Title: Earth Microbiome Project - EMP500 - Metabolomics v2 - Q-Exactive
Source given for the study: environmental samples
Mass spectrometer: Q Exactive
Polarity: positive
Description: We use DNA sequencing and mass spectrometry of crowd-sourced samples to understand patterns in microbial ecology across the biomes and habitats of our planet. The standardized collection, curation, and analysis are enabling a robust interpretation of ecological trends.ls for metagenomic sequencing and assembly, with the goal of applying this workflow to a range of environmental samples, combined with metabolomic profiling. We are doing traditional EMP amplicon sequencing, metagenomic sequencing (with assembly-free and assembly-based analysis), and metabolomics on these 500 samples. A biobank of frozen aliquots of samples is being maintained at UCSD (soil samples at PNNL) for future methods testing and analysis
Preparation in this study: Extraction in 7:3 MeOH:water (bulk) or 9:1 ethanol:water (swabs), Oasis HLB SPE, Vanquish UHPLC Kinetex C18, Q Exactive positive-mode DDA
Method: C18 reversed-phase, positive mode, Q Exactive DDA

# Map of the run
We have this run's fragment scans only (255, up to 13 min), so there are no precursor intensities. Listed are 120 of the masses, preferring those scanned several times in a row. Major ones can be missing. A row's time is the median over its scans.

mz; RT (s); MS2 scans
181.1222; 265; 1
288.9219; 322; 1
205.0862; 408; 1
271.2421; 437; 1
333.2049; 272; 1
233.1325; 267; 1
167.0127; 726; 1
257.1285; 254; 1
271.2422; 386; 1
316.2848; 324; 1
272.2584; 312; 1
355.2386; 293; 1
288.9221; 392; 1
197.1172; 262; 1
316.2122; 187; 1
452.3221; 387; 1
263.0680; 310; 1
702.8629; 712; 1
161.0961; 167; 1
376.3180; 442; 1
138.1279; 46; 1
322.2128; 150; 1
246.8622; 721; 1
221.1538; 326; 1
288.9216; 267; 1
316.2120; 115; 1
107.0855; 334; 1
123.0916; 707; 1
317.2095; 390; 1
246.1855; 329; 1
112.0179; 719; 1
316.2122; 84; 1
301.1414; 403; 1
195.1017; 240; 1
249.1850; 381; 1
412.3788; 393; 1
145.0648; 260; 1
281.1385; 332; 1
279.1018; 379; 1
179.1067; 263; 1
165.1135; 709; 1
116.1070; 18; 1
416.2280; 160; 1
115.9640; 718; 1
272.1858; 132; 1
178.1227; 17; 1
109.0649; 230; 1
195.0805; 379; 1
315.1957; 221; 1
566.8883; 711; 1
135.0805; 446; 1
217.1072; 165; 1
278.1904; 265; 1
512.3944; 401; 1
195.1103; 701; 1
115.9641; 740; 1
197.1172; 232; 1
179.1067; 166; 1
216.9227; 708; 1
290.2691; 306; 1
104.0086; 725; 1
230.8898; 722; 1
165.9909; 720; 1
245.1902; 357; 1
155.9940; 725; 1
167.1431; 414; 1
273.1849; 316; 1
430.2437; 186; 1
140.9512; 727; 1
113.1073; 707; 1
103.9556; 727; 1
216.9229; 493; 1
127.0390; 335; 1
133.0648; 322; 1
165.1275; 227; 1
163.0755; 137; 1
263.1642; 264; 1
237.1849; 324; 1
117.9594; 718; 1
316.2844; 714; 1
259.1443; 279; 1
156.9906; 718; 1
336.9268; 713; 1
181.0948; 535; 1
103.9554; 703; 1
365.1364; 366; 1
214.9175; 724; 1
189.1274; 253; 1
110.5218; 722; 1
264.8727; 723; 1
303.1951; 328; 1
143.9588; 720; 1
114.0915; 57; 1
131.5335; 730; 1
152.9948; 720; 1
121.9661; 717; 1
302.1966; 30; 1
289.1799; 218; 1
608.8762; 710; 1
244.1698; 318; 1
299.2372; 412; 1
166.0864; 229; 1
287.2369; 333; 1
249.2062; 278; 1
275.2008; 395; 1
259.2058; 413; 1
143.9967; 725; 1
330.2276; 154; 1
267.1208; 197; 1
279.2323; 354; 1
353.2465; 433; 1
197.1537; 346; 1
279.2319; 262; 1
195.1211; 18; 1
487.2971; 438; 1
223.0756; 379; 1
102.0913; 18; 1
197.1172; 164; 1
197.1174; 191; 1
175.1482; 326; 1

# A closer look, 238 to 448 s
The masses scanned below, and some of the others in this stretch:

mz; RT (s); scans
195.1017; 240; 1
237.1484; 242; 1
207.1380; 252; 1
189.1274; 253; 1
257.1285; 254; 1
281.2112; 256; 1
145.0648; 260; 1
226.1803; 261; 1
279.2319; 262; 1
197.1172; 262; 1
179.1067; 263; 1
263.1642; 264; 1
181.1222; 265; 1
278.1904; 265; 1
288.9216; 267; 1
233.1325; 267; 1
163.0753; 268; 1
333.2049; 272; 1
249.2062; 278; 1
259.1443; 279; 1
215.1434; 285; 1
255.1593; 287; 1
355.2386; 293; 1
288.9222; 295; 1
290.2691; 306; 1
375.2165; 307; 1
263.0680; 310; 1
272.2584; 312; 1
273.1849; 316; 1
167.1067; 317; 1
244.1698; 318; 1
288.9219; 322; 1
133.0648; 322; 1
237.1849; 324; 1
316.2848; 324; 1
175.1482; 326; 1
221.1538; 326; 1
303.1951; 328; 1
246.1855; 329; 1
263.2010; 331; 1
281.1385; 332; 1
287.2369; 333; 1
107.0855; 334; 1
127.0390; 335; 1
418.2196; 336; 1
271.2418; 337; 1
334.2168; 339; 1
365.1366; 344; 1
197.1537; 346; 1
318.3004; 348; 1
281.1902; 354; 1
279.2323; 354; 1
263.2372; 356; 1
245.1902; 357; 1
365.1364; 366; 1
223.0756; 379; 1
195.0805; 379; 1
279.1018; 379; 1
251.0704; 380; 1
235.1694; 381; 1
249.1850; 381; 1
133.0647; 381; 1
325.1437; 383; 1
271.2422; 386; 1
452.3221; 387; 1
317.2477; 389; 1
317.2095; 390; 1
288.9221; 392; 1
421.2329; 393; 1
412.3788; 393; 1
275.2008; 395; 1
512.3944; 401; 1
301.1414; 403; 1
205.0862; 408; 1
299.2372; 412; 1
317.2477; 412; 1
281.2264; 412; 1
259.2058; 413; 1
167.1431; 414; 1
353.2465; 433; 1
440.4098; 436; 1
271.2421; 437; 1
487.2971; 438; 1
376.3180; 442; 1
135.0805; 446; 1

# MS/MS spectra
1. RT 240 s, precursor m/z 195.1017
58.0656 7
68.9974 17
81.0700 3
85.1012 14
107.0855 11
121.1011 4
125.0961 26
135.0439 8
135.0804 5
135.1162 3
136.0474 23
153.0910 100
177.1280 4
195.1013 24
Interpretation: The ion is C11H15O3+.
Assigned peaks:
195.1013: C11H15O3+ (precursor)
153.0910: C9H13O2+ loss of C2H2O
135.0804: C9H11O+ loss of C2H4O2
135.0439: C8H7O2+ loss of C3H8O
125.0961: C8H13O+ loss of C3H2O2
107.0855: C8H11+ loss of C3H4O3
68.9974: C3HO2+ loss of C8H14O

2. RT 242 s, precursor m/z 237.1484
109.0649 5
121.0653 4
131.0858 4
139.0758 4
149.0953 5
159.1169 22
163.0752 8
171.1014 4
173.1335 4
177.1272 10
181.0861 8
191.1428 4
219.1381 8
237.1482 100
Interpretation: The ion is C14H21O3+.
Assigned peaks:
237.1482: C14H21O3+ (precursor)
219.1381: C14H19O2+ loss of H2O
191.1428: C13H19O+ loss of CH2O2
181.0861: C10H13O3+ loss of C4H8
177.1272: C12H17O+ loss of C2H4O2
173.1335: C13H17+ loss of CH2O2 + H2O
171.1014: C9H15O3+ loss of C5H6
163.0752: C10H11O2+ loss of C4H10O
159.1169: C12H15+ loss of C2H6O3
149.0953: C10H13O+ loss of C4H8O2
139.0758: C8H11O2+ loss of C6H10O
131.0858: C10H11+ loss of C4H10O3
121.0653: C8H9O+ loss of C6H12O2
109.0649: C7H9O+ loss of C7H12O2

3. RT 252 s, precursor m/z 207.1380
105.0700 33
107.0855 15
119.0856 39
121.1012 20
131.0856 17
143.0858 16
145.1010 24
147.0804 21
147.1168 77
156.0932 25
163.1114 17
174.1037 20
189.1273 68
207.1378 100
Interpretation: Ion C13H19O2+, likely [M+H]+ of C13H18O2; structure open.
Chance of each structure for C13H18O2 [M+H]+:
CC1=CCC2(O1)C(C)=CC(=O)CC2(C)C, p=0.05
4-Oxo-b-ionone, CC(=O)C=CC1=C(C)C(=O)CCC1(C)C, p=0.05
3,5,5-trimethyl-4-[(E)-3-oxobut-1-enyl]cyclohex-2-en-1-one, CC(=O)C=CC1C(C)=CC(=O)CC1(C)C, p=0.05
C=C1C=CCC(C)(C)C1(O)C=CC(C)=O, p=0.03
other, p=0.82
Assigned peaks:
207.1378: C13H19O2+ (precursor)
189.1273: C13H17O+ loss of H2O
174.1037: C12H14O+•
163.1114: C11H15O+ loss of C2H4O
156.0932: C12H12+•
147.1168: C11H15+ loss of C2H4O2
147.0804: C10H11O+ loss of C3H8O
145.1010: C11H13+ loss of C2H6O2
143.0858: C11H11+
131.0856: C10H11+ loss of C3H8O2
121.1012: C9H13+ loss of C4H6O2
119.0856: C9H11+ loss of C4H8O2
107.0855: C8H11+ loss of C5H8O2
105.0700: C8H9+ loss of C5H10O2

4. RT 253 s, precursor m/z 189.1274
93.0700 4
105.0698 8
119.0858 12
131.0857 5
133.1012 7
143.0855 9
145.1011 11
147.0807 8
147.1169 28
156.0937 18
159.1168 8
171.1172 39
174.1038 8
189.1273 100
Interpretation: Comes out with scan 3, and the two masses fit one molecule, C13H18O2, as [M+H]+ there and [M+H-H2O]+ here. The ion is then C13H17O+.
Assigned peaks:
189.1273: C13H17O+ (precursor)
174.1038: C12H14O+•
171.1172: C13H15+ loss of H2O
159.1168: C12H15+ loss of CH2O
156.0937: C12H12+•
147.1169: C11H15+ loss of C2H2O
147.0807: C10H11O+ loss of C3H6
145.1011: C11H13+ loss of C2H4O
143.0855: C11H11+ loss of C2H6O
133.1012: C10H13+ loss of C3H4O
131.0857: C10H11+ loss of C3H6O
119.0858: C9H11+ loss of C4H6O
105.0698: C8H9+ loss of C5H8O
93.0700: C7H9+ loss of C6H8O

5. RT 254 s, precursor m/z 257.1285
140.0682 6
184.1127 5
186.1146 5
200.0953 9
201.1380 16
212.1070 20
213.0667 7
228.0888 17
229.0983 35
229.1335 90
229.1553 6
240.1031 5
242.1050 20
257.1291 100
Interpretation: The ion is C15H17N2O2+.
Assigned peaks:
257.1291: C15H17N2O2+ (precursor)
242.1050: C14H14N2O2+•
229.1335: C14H17N2O+ loss of CO
228.0888: C13H12N2O2+•
213.0667: C12H9N2O2+ loss of C3H8
212.1070: C14H14NO+ loss of CH3NO
201.1380: C13H17N2+ loss of C2O2
200.0953: C12H12N2O+•
184.1127: C13H14N+ loss of C2H3NO2

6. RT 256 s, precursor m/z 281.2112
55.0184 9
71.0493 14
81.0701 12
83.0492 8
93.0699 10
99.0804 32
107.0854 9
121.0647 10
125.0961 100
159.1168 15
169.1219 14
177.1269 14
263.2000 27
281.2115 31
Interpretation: The ion is C17H29O3+.
Assigned peaks:
281.2115: C17H29O3+ (precursor)
263.2000: C17H27O2+ loss of H2O
177.1269: C12H17O+ loss of C5H12O2
169.1219: C10H17O2+ loss of C7H12O
125.0961: C8H13O+ loss of C9H16O2
121.0647: C8H9O+ loss of C9H20O2
107.0854: C8H11+ loss of C9H18O3
99.0804: C6H11O+ loss of C11H18O2
93.0699: C7H9+ loss of C10H20O3
83.0492: C5H7O+ loss of C12H22O2
81.0701: C6H9+
71.0493: C4H7O+
55.0184: C3H3O+

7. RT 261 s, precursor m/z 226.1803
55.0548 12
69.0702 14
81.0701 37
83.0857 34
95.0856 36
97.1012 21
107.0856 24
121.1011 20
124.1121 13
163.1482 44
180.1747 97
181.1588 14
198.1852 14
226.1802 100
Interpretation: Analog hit: FA 13:1;O2 | [M+H-H2O]+ | delta -0.9840 | +HN -O. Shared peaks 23, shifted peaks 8. That gives C13H24NO2+. Likely change: O replaced by NH (such as acid to amide). The formula is firmer than the structure.
Assigned peaks:
226.1802: C13H24NO2+ (precursor)
181.1588: C12H21O+ loss of CH3NO
180.1747: C12H22N+ loss of CH2O2
163.1482: C12H19+ loss of CH5NO2
124.1121: C8H14N+ loss of C5H10O2
121.1011: C9H13+ loss of C4H11NO2
107.0856: C8H11+ loss of C5H13NO2
97.1012: C7H13+ loss of C6H11NO2
95.0856: C7H11+ loss of C6H13NO2
83.0857: C6H11+ loss of C7H13NO2
81.0701: C6H9+ loss of C7H15NO2
69.0702: C5H9+ loss of C8H15NO2
55.0548: C4H7+ loss of C9H17NO2

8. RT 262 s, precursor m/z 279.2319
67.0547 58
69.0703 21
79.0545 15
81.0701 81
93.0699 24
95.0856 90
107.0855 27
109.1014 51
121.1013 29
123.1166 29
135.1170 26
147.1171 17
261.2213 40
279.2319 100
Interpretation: The ion is C18H31O2+. Class: Fatty Acyls.
Assigned peaks:
279.2319: C18H31O2+ (precursor)
261.2213: C18H29O+ loss of H2O
147.1171: C11H15+ loss of C7H16O2
135.1170: C10H15+ loss of C8H16O2
123.1166: C9H15+ loss of C9H16O2
121.1013: C9H13+ loss of C9H18O2
109.1014: C8H13+ loss of C10H18O2
107.0855: C8H11+ loss of C10H20O2
95.0856: C7H11+ loss of C11H20O2
93.0699: C7H9+ loss of C11H22O2
81.0701: C6H9+ loss of C12H22O2
79.0545: C6H7+
69.0703: C5H9+
67.0547: C5H7+

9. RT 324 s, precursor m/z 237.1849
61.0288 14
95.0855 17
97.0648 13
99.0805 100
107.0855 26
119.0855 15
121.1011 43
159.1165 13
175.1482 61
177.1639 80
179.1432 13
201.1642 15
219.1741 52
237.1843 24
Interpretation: The ion is C15H25O2+.
Assigned peaks:
237.1843: C15H25O2+ (precursor)
219.1741: C15H23O+ loss of H2O
201.1642: C15H21+ loss of 2 H2O
179.1432: C12H19O+ loss of C3H6O
177.1639: C13H21+ loss of C2H4O2
175.1482: C13H19+ loss of C2H6O2
159.1165: C12H15+
121.1011: C9H13+ loss of C6H12O2
119.0855: C9H11+ loss of C6H14O2
107.0855: C8H11+ loss of C7H14O2
99.0805: C6H11O+ loss of C9H14O
97.0648: C6H9O+ loss of C9H16O
95.0855: C7H11+ loss of C8H14O2
61.0288: C2H5O2+ loss of C13H20

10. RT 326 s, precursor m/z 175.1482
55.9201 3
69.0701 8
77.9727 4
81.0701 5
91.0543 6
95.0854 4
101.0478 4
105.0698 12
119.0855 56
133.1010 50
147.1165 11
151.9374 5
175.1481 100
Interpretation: The ion is C13H19+.
Assigned peaks:
175.1481: C13H19+ (precursor)
147.1165: C11H15+ loss of C2H4
133.1010: C10H13+ loss of C3H6
119.0855: C9H11+ loss of C4H8
105.0698: C8H9+ loss of C5H10
95.0854: C7H11+ loss of C6H8
91.0543: C7H7+ loss of C6H12
81.0701: C6H9+ loss of C7H10
69.0701: C5H9+ loss of C8H10

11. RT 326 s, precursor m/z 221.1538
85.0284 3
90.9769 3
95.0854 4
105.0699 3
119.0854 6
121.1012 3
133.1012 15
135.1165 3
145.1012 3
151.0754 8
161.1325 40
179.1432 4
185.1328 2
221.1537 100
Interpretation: The ion is C14H21O2+.
Assigned peaks:
221.1537: C14H21O2+ (precursor)
185.1328: C14H17+ loss of 2 H2O
179.1432: C12H19O+ loss of C2H2O
161.1325: C12H17+ loss of C2H4O2
151.0754: C9H11O2+ loss of C5H10
145.1012: C11H13+ loss of C3H8O2
135.1165: C10H15+ loss of C4H6O2
133.1012: C10H13+ loss of C4H8O2
121.1012: C9H13+ loss of C5H8O2
119.0854: C9H11+ loss of C5H10O2
105.0699: C8H9+ loss of C6H12O2
95.0854: C7H11+ loss of C7H10O2
85.0284: C4H5O2+ loss of C10H16

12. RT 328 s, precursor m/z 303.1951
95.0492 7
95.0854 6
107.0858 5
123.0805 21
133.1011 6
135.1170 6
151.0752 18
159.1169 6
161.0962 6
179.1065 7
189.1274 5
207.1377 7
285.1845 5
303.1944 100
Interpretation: The ion is C19H27O3+.
Assigned peaks:
303.1944: C19H27O3+ (precursor)
285.1845: C19H25O2+ loss of H2O
207.1377: C13H19O2+ loss of C6H8O
189.1274: C13H17O+ loss of C6H10O2
179.1065: C11H15O2+ loss of C8H12O
161.0962: C11H13O+ loss of C8H14O2
159.1169: C12H15+ loss of C7H12O3
151.0752: C9H11O2+ loss of C10H16O
135.1170: C10H15+ loss of C9H12O3
133.1011: C10H13+ loss of C9H14O3
123.0805: C8H11O+ loss of C11H16O2
107.0858: C8H11+ loss of C11H16O3
95.0854: C7H11+
95.0492: C6H7O+

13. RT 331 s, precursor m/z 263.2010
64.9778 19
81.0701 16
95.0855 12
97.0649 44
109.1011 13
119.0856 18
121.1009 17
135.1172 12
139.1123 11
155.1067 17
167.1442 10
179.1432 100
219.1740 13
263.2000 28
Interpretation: The ion is C17H27O2+.
Assigned peaks:
263.2000: C17H27O2+ (precursor)
219.1740: C15H23O+ loss of C2H4O
179.1432: C12H19O+ loss of C5H8O
155.1067: C9H15O2+ loss of C8H12
139.1123: C9H15O+ loss of C8H12O
135.1172: C10H15+ loss of C7H12O2
121.1009: C9H13+ loss of C8H14O2
119.0856: C9H11+ loss of C8H16O2
109.1011: C8H13+ loss of C9H14O2
97.0649: C6H9O+ loss of C11H18O
95.0855: C7H11+ loss of C10H16O2
81.0701: C6H9+ loss of C11H18O2

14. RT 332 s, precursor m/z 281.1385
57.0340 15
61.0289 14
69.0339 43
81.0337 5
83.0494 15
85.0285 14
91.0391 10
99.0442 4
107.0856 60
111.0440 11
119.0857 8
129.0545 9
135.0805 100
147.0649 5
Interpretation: The ion is C15H21O5+.
Chance of each structure for C15H22O6 [M+H-H2O]+:
Cc1ccc(C2OC(CO)C(O)C(C(O)CO)O2)cc1C, p=0.27
Cc1ccc(C2OCC(O)C(C(O)C(O)CO)O2)cc1C, p=0.09
Cc1ccc(C2OCC(O)C(C(O)C(O)CO)O2)c(C)c1, p=0.07
other, p=0.57
Assigned peaks:
147.0649: C6H11O4+ loss of C9H10O
135.0805: C9H11O+ loss of C6H10O4
129.0545: C6H9O3+ loss of C9H12O2
119.0857: C9H11+ loss of C6H10O5
111.0440: C6H7O2+ loss of C9H14O3
107.0856: C8H11+ loss of C7H10O5
91.0391: C3H7O3+ loss of C12H14O2
85.0285: C4H5O2+ loss of C11H16O3
83.0494: C5H7O+ loss of C10H14O4
81.0337: C5H5O+
69.0339: C4H5O+
61.0289: C2H5O2+
57.0340: C3H5O+

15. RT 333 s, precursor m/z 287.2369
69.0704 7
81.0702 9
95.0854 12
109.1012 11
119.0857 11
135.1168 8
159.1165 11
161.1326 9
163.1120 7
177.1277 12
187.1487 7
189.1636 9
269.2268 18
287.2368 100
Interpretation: The ion is C20H31O+.
Assigned peaks:
287.2368: C20H31O+ (precursor)
269.2268: C20H29+ loss of H2O
189.1636: C14H21+ loss of C6H10O
187.1487: C14H19+ loss of C6H12O
177.1277: C12H17O+ loss of C8H14
163.1120: C11H15O+ loss of C9H16
161.1326: C12H17+ loss of C8H14O
159.1165: C12H15+ loss of C8H16O
135.1168: C10H15+ loss of C10H16O
119.0857: C9H11+ loss of C11H20O
109.1012: C8H13+ loss of C12H18O
95.0854: C7H11+ loss of C13H20O
81.0702: C6H9+
69.0704: C5H9+

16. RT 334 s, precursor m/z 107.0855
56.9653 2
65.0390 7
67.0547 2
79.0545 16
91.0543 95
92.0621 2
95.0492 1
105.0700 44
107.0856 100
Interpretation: The ion is C8H11+.
Assigned peaks:
107.0856: C8H11+ (precursor)
91.0543: C7H7+ loss of CH4
79.0545: C6H7+ loss of C2H4
65.0390: C5H5+ loss of C3H6

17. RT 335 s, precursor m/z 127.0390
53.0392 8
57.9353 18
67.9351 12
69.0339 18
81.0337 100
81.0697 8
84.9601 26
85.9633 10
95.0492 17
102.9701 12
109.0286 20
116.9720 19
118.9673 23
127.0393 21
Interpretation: The ion is C6H7O3+.
Assigned peaks:
127.0393: C6H7O3+ (precursor)
109.0286: C6H5O2+ loss of H2O
81.0337: C5H5O+ loss of CH2O2
69.0339: C4H5O+ loss of C2H2O2
53.0392: C4H5+ loss of C2H2O3

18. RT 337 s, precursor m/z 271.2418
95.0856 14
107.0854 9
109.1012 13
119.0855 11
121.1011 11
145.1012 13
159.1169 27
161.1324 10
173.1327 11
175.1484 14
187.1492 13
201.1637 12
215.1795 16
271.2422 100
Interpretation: The ion is C20H31+.
Assigned peaks:
271.2422: C20H31+ (precursor)
215.1795: C16H23+ loss of C4H8
201.1637: C15H21+ loss of C5H10
175.1484: C13H19+ loss of C7H12
173.1327: C13H17+ loss of C7H14
161.1324: C12H17+ loss of C8H14
159.1169: C12H15+ loss of C8H16
145.1012: C11H13+ loss of C9H18
121.1011: C9H13+ loss of C11H18
119.0855: C9H11+ loss of C11H20
109.1012: C8H13+ loss of C12H18
107.0854: C8H11+ loss of C12H20
95.0856: C7H11+ loss of C13H20

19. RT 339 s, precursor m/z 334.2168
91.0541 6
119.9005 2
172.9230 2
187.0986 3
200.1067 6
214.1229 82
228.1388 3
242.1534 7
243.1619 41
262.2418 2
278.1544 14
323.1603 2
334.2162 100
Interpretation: Ion C23H28NO+, likely [M+H]+ of C23H27NO; structure open.
Assigned peaks:
334.2162: C23H28NO+ (precursor)
278.1544: C19H20NO+ loss of C4H8
243.1619: C16H21NO+•
242.1534: C16H20NO+ loss of C7H8
214.1229: C14H16NO+ loss of C9H12
200.1067: C13H14NO+ loss of C10H14
91.0541: C7H7+

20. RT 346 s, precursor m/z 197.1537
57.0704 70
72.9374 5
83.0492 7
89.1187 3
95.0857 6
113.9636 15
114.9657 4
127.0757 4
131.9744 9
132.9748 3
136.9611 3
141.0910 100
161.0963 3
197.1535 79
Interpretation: Ion C12H21O2+, likely [M+H]+ of C12H20O2; structure open.
Chance of each structure for C12H20O2 [M+H]+:
2-tert-butyl-5,5-dimethylcyclohexane-1,3-dione, CC1(C)CC(=O)C(C(C)(C)C)C(=O)C1, p=0.44
5,5-dimethyl-3-(2-methylpropoxy)cyclohex-2-en-1-one, CC(C)COC1=CC(=O)CC(C)(C)C1, p=0.06
other, p=0.50
Assigned peaks:
197.1535: C12H21O2+ (precursor)
141.0910: C8H13O2+ loss of C4H8
95.0857: C7H11+ loss of C5H10O2
83.0492: C5H7O+ loss of C7H14O
57.0704: C4H9+ loss of C8H12O2

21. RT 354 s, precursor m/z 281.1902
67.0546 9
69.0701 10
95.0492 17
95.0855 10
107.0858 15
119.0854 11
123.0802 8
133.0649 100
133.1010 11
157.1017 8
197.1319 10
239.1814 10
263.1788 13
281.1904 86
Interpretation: The ion is C20H25O+.
Assigned peaks:
281.1904: C20H25O+ (precursor)
263.1788: C20H23+ loss of H2O
197.1319: C15H17+ loss of C5H8O
157.1017: C12H13+ loss of C8H12O
133.1010: C10H13+ loss of C10H12O
133.0649: C9H9O+ loss of C11H16
123.0802: C8H11O+ loss of C12H14
119.0854: C9H11+ loss of C11H14O
107.0858: C8H11+ loss of C12H14O
95.0855: C7H11+ loss of C13H14O
95.0492: C6H7O+ loss of C14H18
69.0701: C5H9+
67.0546: C5H7+

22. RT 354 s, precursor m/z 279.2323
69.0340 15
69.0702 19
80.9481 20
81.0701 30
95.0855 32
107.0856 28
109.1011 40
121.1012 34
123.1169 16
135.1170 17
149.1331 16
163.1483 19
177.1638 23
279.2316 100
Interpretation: The ion is C18H31O2+.
Assigned peaks:
279.2316: C18H31O2+ (precursor)
177.1638: C13H21+ loss of C5H10O2
163.1483: C12H19+ loss of C6H12O2
149.1331: C11H17+ loss of C7H14O2
135.1170: C10H15+ loss of C8H16O2
123.1169: C9H15+ loss of C9H16O2
121.1012: C9H13+ loss of C9H18O2
109.1011: C8H13+ loss of C10H18O2
107.0856: C8H11+ loss of C10H20O2
95.0855: C7H11+ loss of C11H20O2
81.0701: C6H9+ loss of C12H22O2
69.0702: C5H9+
69.0340: C4H5O+

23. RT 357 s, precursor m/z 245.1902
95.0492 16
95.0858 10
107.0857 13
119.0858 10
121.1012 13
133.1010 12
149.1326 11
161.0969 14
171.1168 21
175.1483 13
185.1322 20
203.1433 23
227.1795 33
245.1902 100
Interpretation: The ion is C17H25O+.
Assigned peaks:
245.1902: C17H25O+ (precursor)
227.1795: C17H23+ loss of H2O
203.1433: C14H19O+ loss of C3H6
185.1322: C14H17+ loss of C3H8O
175.1483: C13H19+ loss of C4H6O
171.1168: C13H15+ loss of C4H10O
161.0969: C11H13O+ loss of C6H12
149.1326: C11H17+ loss of C6H8O
133.1010: C10H13+ loss of C7H12O
121.1012: C9H13+ loss of C8H12O
119.0858: C9H11+ loss of C8H14O
107.0857: C8H11+ loss of C9H14O
95.0858: C7H11+ loss of C10H14O
95.0492: C6H7O+ loss of C11H18

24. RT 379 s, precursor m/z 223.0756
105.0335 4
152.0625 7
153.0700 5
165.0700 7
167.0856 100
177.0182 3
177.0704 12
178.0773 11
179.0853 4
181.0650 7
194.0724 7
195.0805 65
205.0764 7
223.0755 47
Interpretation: The ion is C15H11O2+.
Assigned peaks:
223.0755: C15H11O2+ (precursor)
195.0805: C14H11O+ loss of CO
181.0650: C13H9O+ loss of C2H2O
179.0853: C14H11+ loss of CO2
178.0773: C14H10+•
177.0704: C14H9+ loss of CH2O2
167.0856: C13H11+ loss of C2O2
165.0700: C13H9+ loss of C2H2O2
153.0700: C12H9+ loss of C3H2O2
105.0335: C7H5O+ loss of C8H6O

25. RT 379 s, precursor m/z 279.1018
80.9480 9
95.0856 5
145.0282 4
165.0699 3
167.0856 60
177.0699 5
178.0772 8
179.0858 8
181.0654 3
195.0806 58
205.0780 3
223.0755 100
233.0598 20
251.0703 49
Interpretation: The ion is C18H15O3+.
Assigned peaks:
251.0703: C16H11O3+ loss of C2H4
233.0598: C16H9O2+ loss of C2H6O
223.0755: C15H11O2+ loss of C3H4O
195.0806: C14H11O+ loss of C4H4O2
179.0858: C14H11+ loss of C4H4O3
177.0699: C14H9+ loss of C4H6O3
167.0856: C13H11+ loss of C5H4O3

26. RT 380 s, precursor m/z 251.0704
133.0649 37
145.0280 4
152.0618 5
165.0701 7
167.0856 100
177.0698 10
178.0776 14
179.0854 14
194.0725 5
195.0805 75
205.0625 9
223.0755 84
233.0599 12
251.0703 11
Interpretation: The ion is C16H11O3+.
Assigned peaks:
251.0703: C16H11O3+ (precursor)
233.0599: C16H9O2+ loss of H2O
223.0755: C15H11O2+ loss of CO
195.0805: C14H11O+ loss of C2O2
179.0854: C14H11+ loss of C2O3
178.0776: C14H10+•
177.0698: C14H9+ loss of C2H2O3
167.0856: C13H11+ loss of C3O3
165.0701: C13H9+ loss of C3H2O3
145.0280: C9H5O2+ loss of C7H6O

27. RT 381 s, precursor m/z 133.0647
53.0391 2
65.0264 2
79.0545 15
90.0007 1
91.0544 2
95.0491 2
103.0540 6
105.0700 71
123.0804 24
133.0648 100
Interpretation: The ion is C9H9O+. Class: Benzene and substituted derivatives.
Assigned peaks:
133.0648: C9H9O+ (precursor)
105.0700: C8H9+ loss of CO
103.0540: C8H7+ loss of CH2O
79.0545: C6H7+ loss of C3H2O

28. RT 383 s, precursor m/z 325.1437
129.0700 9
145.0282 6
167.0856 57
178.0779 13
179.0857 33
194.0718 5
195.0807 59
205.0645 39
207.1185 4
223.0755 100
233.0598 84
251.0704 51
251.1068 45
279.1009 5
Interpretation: Ion C20H21O4+, likely [M+H]+ of C20H20O4; structure open.
Chance of each structure for C20H20O4 [M+H]+:
diethyl (E)-2,3-diphenylbut-2-enedioate, CCOC(=O)C(=C(C(=O)OCC)c1ccccc1)c1ccccc1, p=0.34
other, p=0.66
Assigned peaks:
279.1009: C18H15O3+ loss of C2H6O
251.1068: C17H15O2+ loss of C3H6O2
251.0704: C16H11O3+ loss of C4H10O
223.0755: C15H11O2+ loss of C5H10O2
205.0645: C15H9O+ loss of C5H12O3
195.0807: C14H11O+ loss of C6H10O3
179.0857: C14H11+ loss of C6H10O4
178.0779: C14H10+•
167.0856: C13H11+ loss of C7H10O4
145.0282: C9H5O2+ loss of C11H16O2
129.0700: C10H9+ loss of C10H12O4

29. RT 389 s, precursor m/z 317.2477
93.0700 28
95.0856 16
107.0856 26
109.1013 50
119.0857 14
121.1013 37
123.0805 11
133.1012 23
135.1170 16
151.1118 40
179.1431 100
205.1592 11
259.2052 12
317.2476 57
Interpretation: The ion is C21H33O2+.
Assigned peaks:
317.2476: C21H33O2+ (precursor)
259.2052: C18H27O+ loss of C3H6O
205.1592: C14H21O+ loss of C7H12O
179.1431: C12H19O+ loss of C9H14O
151.1118: C10H15O+ loss of C11H18O
135.1170: C10H15+ loss of C11H18O2
133.1012: C10H13+ loss of C11H20O2
123.0805: C8H11O+ loss of C13H22O
121.1013: C9H13+ loss of C12H20O2
119.0857: C9H11+ loss of C12H22O2
109.1013: C8H13+
107.0856: C8H11+
95.0856: C7H11+
93.0700: C7H9+

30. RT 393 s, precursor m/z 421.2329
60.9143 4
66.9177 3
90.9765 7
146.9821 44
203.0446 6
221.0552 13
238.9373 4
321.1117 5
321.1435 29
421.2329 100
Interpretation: Ion C18H39NaO7P+, likely [M+Na]+ of C18H39O7P; structure open. Class: Organic phosphoric acids and derivatives.
Chance of each structure for C18H39O7P [M+Na]+:
Tri(butoxyethyl)phosphate, CCCCOCCOP(=O)(OCCOCCCC)OCCOCCCC, p=0.17
other, p=0.83
Assigned peaks:
421.2329: C18H39NaO7P+ (precursor)
321.1435: C12H27NaO6P+ loss of C6H12O
221.0552: C6H15NaO5P+
203.0446: C6H13NaO4P+
146.9821: C2H5NaO4P+

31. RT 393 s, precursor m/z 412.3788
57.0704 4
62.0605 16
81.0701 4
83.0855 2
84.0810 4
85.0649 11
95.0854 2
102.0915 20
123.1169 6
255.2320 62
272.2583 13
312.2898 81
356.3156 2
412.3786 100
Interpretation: Ion C25H50NO3+, likely [M+H]+ of C25H49NO3; structure open. Class: Fatty Acyls.
Chance of each structure for C25H49NO3 [M+H]+:
CCCCCCCCCCCCCC(=O)OCCN1C(C)(C)CC(O)CC1(C)C (in silico), p=0.18
other, p=0.82
Assigned peaks:
412.3786: C25H50NO3+ (precursor)
312.2898: C19H38NO2+ loss of C6H12O
272.2583: C16H34NO2+ loss of C9H16O
255.2320: C16H31O2+ loss of C9H19NO
123.1169: C9H15+
102.0915: C5H12NO+
85.0649: C5H9O+
84.0810: C5H10N+
81.0701: C6H9+
62.0605: C2H8NO+
57.0704: C4H9+

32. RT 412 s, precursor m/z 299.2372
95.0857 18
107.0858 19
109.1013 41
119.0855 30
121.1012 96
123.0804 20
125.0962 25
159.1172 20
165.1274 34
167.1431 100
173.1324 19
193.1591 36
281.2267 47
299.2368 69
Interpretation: The ion is C21H31O+.
Assigned peaks:
299.2368: C21H31O+ (precursor)
281.2267: C21H29+ loss of H2O
193.1591: C13H21O+ loss of C8H10
173.1324: C13H17+ loss of C8H14O
167.1431: C11H19O+ loss of C10H12
165.1274: C11H17O+ loss of C10H14
159.1172: C12H15+ loss of C9H16O
125.0962: C8H13O+ loss of C13H18
123.0804: C8H11O+ loss of C13H20
121.1012: C9H13+ loss of C12H18O
119.0855: C9H11+ loss of C12H20O
109.1013: C8H13+ loss of C13H18O
107.0858: C8H11+ loss of C13H20O
95.0857: C7H11+

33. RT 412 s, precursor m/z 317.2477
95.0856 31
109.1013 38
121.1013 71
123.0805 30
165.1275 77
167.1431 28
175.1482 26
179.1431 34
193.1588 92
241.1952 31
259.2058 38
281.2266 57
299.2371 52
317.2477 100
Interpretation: The ion is C21H33O2+.
Assigned peaks:
317.2477: C21H33O2+ (precursor)
299.2371: C21H31O+ loss of H2O
281.2266: C21H29+ loss of 2 H2O
259.2058: C18H27O+ loss of C3H6O
241.1952: C18H25+ loss of C3H8O2
193.1588: C13H21O+ loss of C8H12O
179.1431: C12H19O+ loss of C9H14O
175.1482: C13H19+ loss of C8H14O2
167.1431: C11H19O+ loss of C10H14O
165.1275: C11H17O+ loss of C10H16O
123.0805: C8H11O+ loss of C13H22O
121.1013: C9H13+ loss of C12H20O2
109.1013: C8H13+
95.0856: C7H11+

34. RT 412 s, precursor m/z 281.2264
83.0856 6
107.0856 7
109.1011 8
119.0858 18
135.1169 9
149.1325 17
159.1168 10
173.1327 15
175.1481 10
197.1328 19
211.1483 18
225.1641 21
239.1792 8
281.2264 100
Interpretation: The ion is C21H29+.
Assigned peaks:
281.2264: C21H29+ (precursor)
239.1792: C18H23+ loss of C3H6
225.1641: C17H21+ loss of C4H8
211.1483: C16H19+ loss of C5H10
197.1328: C15H17+ loss of C6H12
175.1481: C13H19+ loss of C8H10
173.1327: C13H17+ loss of C8H12
159.1168: C12H15+ loss of C9H14
149.1325: C11H17+ loss of C10H12
135.1169: C10H15+ loss of C11H14
119.0858: C9H11+ loss of C12H18
109.1011: C8H13+ loss of C13H16
107.0856: C8H11+ loss of C13H18
83.0856: C6H11+ loss of C15H18

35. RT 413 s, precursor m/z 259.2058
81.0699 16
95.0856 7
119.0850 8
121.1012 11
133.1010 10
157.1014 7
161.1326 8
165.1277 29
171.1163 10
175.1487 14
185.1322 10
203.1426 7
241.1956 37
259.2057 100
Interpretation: The ion is C18H27O+.
Assigned peaks:
259.2057: C18H27O+ (precursor)
241.1956: C18H25+ loss of H2O
203.1426: C14H19O+ loss of C4H8
185.1322: C14H17+ loss of C4H10O
175.1487: C13H19+ loss of C5H8O
171.1163: C13H15+ loss of C5H12O
165.1277: C11H17O+ loss of C7H10
161.1326: C12H17+ loss of C6H10O
157.1014: C12H13+ loss of C6H14O
133.1010: C10H13+ loss of C8H14O
121.1012: C9H13+ loss of C9H14O
119.0850: C9H11+ loss of C9H16O
95.0856: C7H11+ loss of C11H16O
81.0699: C6H9+ loss of C12H18O

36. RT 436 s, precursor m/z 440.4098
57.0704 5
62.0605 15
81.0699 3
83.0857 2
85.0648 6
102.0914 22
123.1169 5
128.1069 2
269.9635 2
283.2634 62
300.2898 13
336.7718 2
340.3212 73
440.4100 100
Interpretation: Ion C27H54NO3+, likely [M+H]+ of C27H53NO3; structure open. Class: Fatty Acyls.
Chance of each structure for C27H53NO3 [M+H]+:
CCCCCCCCCCCCCCCC(=O)OCCN1C(C)(C)CC(O)CC1(C)C (in silico), p=0.20
other, p=0.80
Assigned peaks:
440.4100: C27H54NO3+ (precursor)
340.3212: C21H42NO2+ loss of C6H12O
300.2898: C18H38NO2+ loss of C9H16O
283.2634: C18H35O2+ loss of C9H19NO
123.1169: C9H15+
102.0914: C5H12NO+
85.0648: C5H9O+
62.0605: C2H8NO+
57.0704: C4H9+

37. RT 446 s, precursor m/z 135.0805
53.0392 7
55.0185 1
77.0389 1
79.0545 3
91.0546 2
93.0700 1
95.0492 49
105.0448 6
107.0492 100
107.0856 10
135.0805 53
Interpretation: The ion is C9H11O+. Class: Phenol ethers.
Assigned peaks:
135.0805: C9H11O+ (precursor)
107.0856: C8H11+ loss of CO
107.0492: C7H7O+ loss of C2H4
95.0492: C6H7O+ loss of C3H4
53.0392: C4H5+ loss of C5H6O

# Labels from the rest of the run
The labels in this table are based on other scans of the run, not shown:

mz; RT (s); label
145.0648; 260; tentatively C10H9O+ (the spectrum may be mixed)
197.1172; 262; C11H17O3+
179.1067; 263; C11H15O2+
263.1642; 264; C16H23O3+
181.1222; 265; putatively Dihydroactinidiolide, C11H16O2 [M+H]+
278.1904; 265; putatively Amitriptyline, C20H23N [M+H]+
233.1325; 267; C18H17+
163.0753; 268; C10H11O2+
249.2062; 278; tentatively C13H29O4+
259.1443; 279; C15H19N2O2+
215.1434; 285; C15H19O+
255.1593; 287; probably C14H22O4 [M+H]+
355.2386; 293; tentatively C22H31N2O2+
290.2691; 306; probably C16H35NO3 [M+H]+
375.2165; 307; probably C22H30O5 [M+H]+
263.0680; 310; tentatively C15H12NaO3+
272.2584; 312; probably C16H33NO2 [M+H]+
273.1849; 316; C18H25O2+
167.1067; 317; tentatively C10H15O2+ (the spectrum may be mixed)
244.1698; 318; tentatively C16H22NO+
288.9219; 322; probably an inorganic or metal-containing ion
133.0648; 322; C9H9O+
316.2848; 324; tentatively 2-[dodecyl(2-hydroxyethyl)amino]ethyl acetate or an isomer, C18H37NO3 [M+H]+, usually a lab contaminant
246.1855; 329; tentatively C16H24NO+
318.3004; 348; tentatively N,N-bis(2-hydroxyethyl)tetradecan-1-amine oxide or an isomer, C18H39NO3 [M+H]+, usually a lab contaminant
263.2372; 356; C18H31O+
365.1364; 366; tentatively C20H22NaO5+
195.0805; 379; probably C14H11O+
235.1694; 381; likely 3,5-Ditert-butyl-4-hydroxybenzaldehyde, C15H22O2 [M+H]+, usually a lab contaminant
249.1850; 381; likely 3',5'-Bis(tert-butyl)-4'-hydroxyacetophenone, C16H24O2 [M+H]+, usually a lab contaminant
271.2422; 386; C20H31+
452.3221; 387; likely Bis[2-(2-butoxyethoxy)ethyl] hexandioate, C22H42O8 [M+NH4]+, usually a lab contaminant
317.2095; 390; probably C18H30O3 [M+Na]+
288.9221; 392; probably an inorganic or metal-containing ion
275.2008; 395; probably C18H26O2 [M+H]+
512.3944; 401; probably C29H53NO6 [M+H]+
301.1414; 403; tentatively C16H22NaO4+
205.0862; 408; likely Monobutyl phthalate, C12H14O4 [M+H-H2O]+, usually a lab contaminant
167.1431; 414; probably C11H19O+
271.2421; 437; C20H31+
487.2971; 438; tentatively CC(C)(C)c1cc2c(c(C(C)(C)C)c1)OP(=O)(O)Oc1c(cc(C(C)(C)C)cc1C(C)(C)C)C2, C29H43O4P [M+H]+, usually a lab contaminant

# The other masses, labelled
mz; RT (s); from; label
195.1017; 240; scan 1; C11H15O3+
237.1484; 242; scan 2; C14H21O3+
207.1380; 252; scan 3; probably C13H18O2 [M+H]+
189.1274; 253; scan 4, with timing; probably [M+H-H2O]+ of the molecule that gives 207.1380 (C13H18O2)
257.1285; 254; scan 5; C15H17N2O2+
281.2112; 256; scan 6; C17H29O3+
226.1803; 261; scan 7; C13H24NO2+
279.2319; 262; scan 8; C18H31O2+
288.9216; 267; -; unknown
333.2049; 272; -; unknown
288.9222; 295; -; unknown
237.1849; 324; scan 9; C15H25O2+
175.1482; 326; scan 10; C13H19+
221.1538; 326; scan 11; C14H21O2+
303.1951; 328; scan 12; C19H27O3+
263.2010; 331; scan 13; C17H27O2+
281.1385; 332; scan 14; C15H21O5+
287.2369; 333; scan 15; C20H31O+
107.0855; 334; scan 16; C8H11+
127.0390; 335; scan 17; C6H7O3+
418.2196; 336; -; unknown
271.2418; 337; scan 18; C20H31+
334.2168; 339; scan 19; probably C23H27NO [M+H]+
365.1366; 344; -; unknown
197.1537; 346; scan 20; probably C12H20O2 [M+H]+
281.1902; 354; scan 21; C20H25O+
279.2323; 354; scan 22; C18H31O2+
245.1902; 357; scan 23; C17H25O+
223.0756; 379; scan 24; C15H11O2+
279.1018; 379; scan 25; C18H15O3+
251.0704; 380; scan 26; C16H11O3+
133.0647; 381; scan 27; C9H9O+
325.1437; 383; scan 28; probably C20H20O4 [M+H]+
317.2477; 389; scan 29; C21H33O2+
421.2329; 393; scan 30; probably C18H39O7P [M+Na]+
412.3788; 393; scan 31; probably C25H49NO3 [M+H]+
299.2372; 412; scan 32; C21H31O+
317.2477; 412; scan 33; C21H33O2+
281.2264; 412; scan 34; C21H29+
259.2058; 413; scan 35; C18H27O+
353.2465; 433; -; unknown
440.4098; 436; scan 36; probably C27H53NO3 [M+H]+
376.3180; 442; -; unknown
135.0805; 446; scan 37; C9H11O+

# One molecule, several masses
- At 252 s, 2 masses probably come from one molecule, C13H18O2: 207.1380 [M+H]+ and 189.1274 [M+H-H2O]+.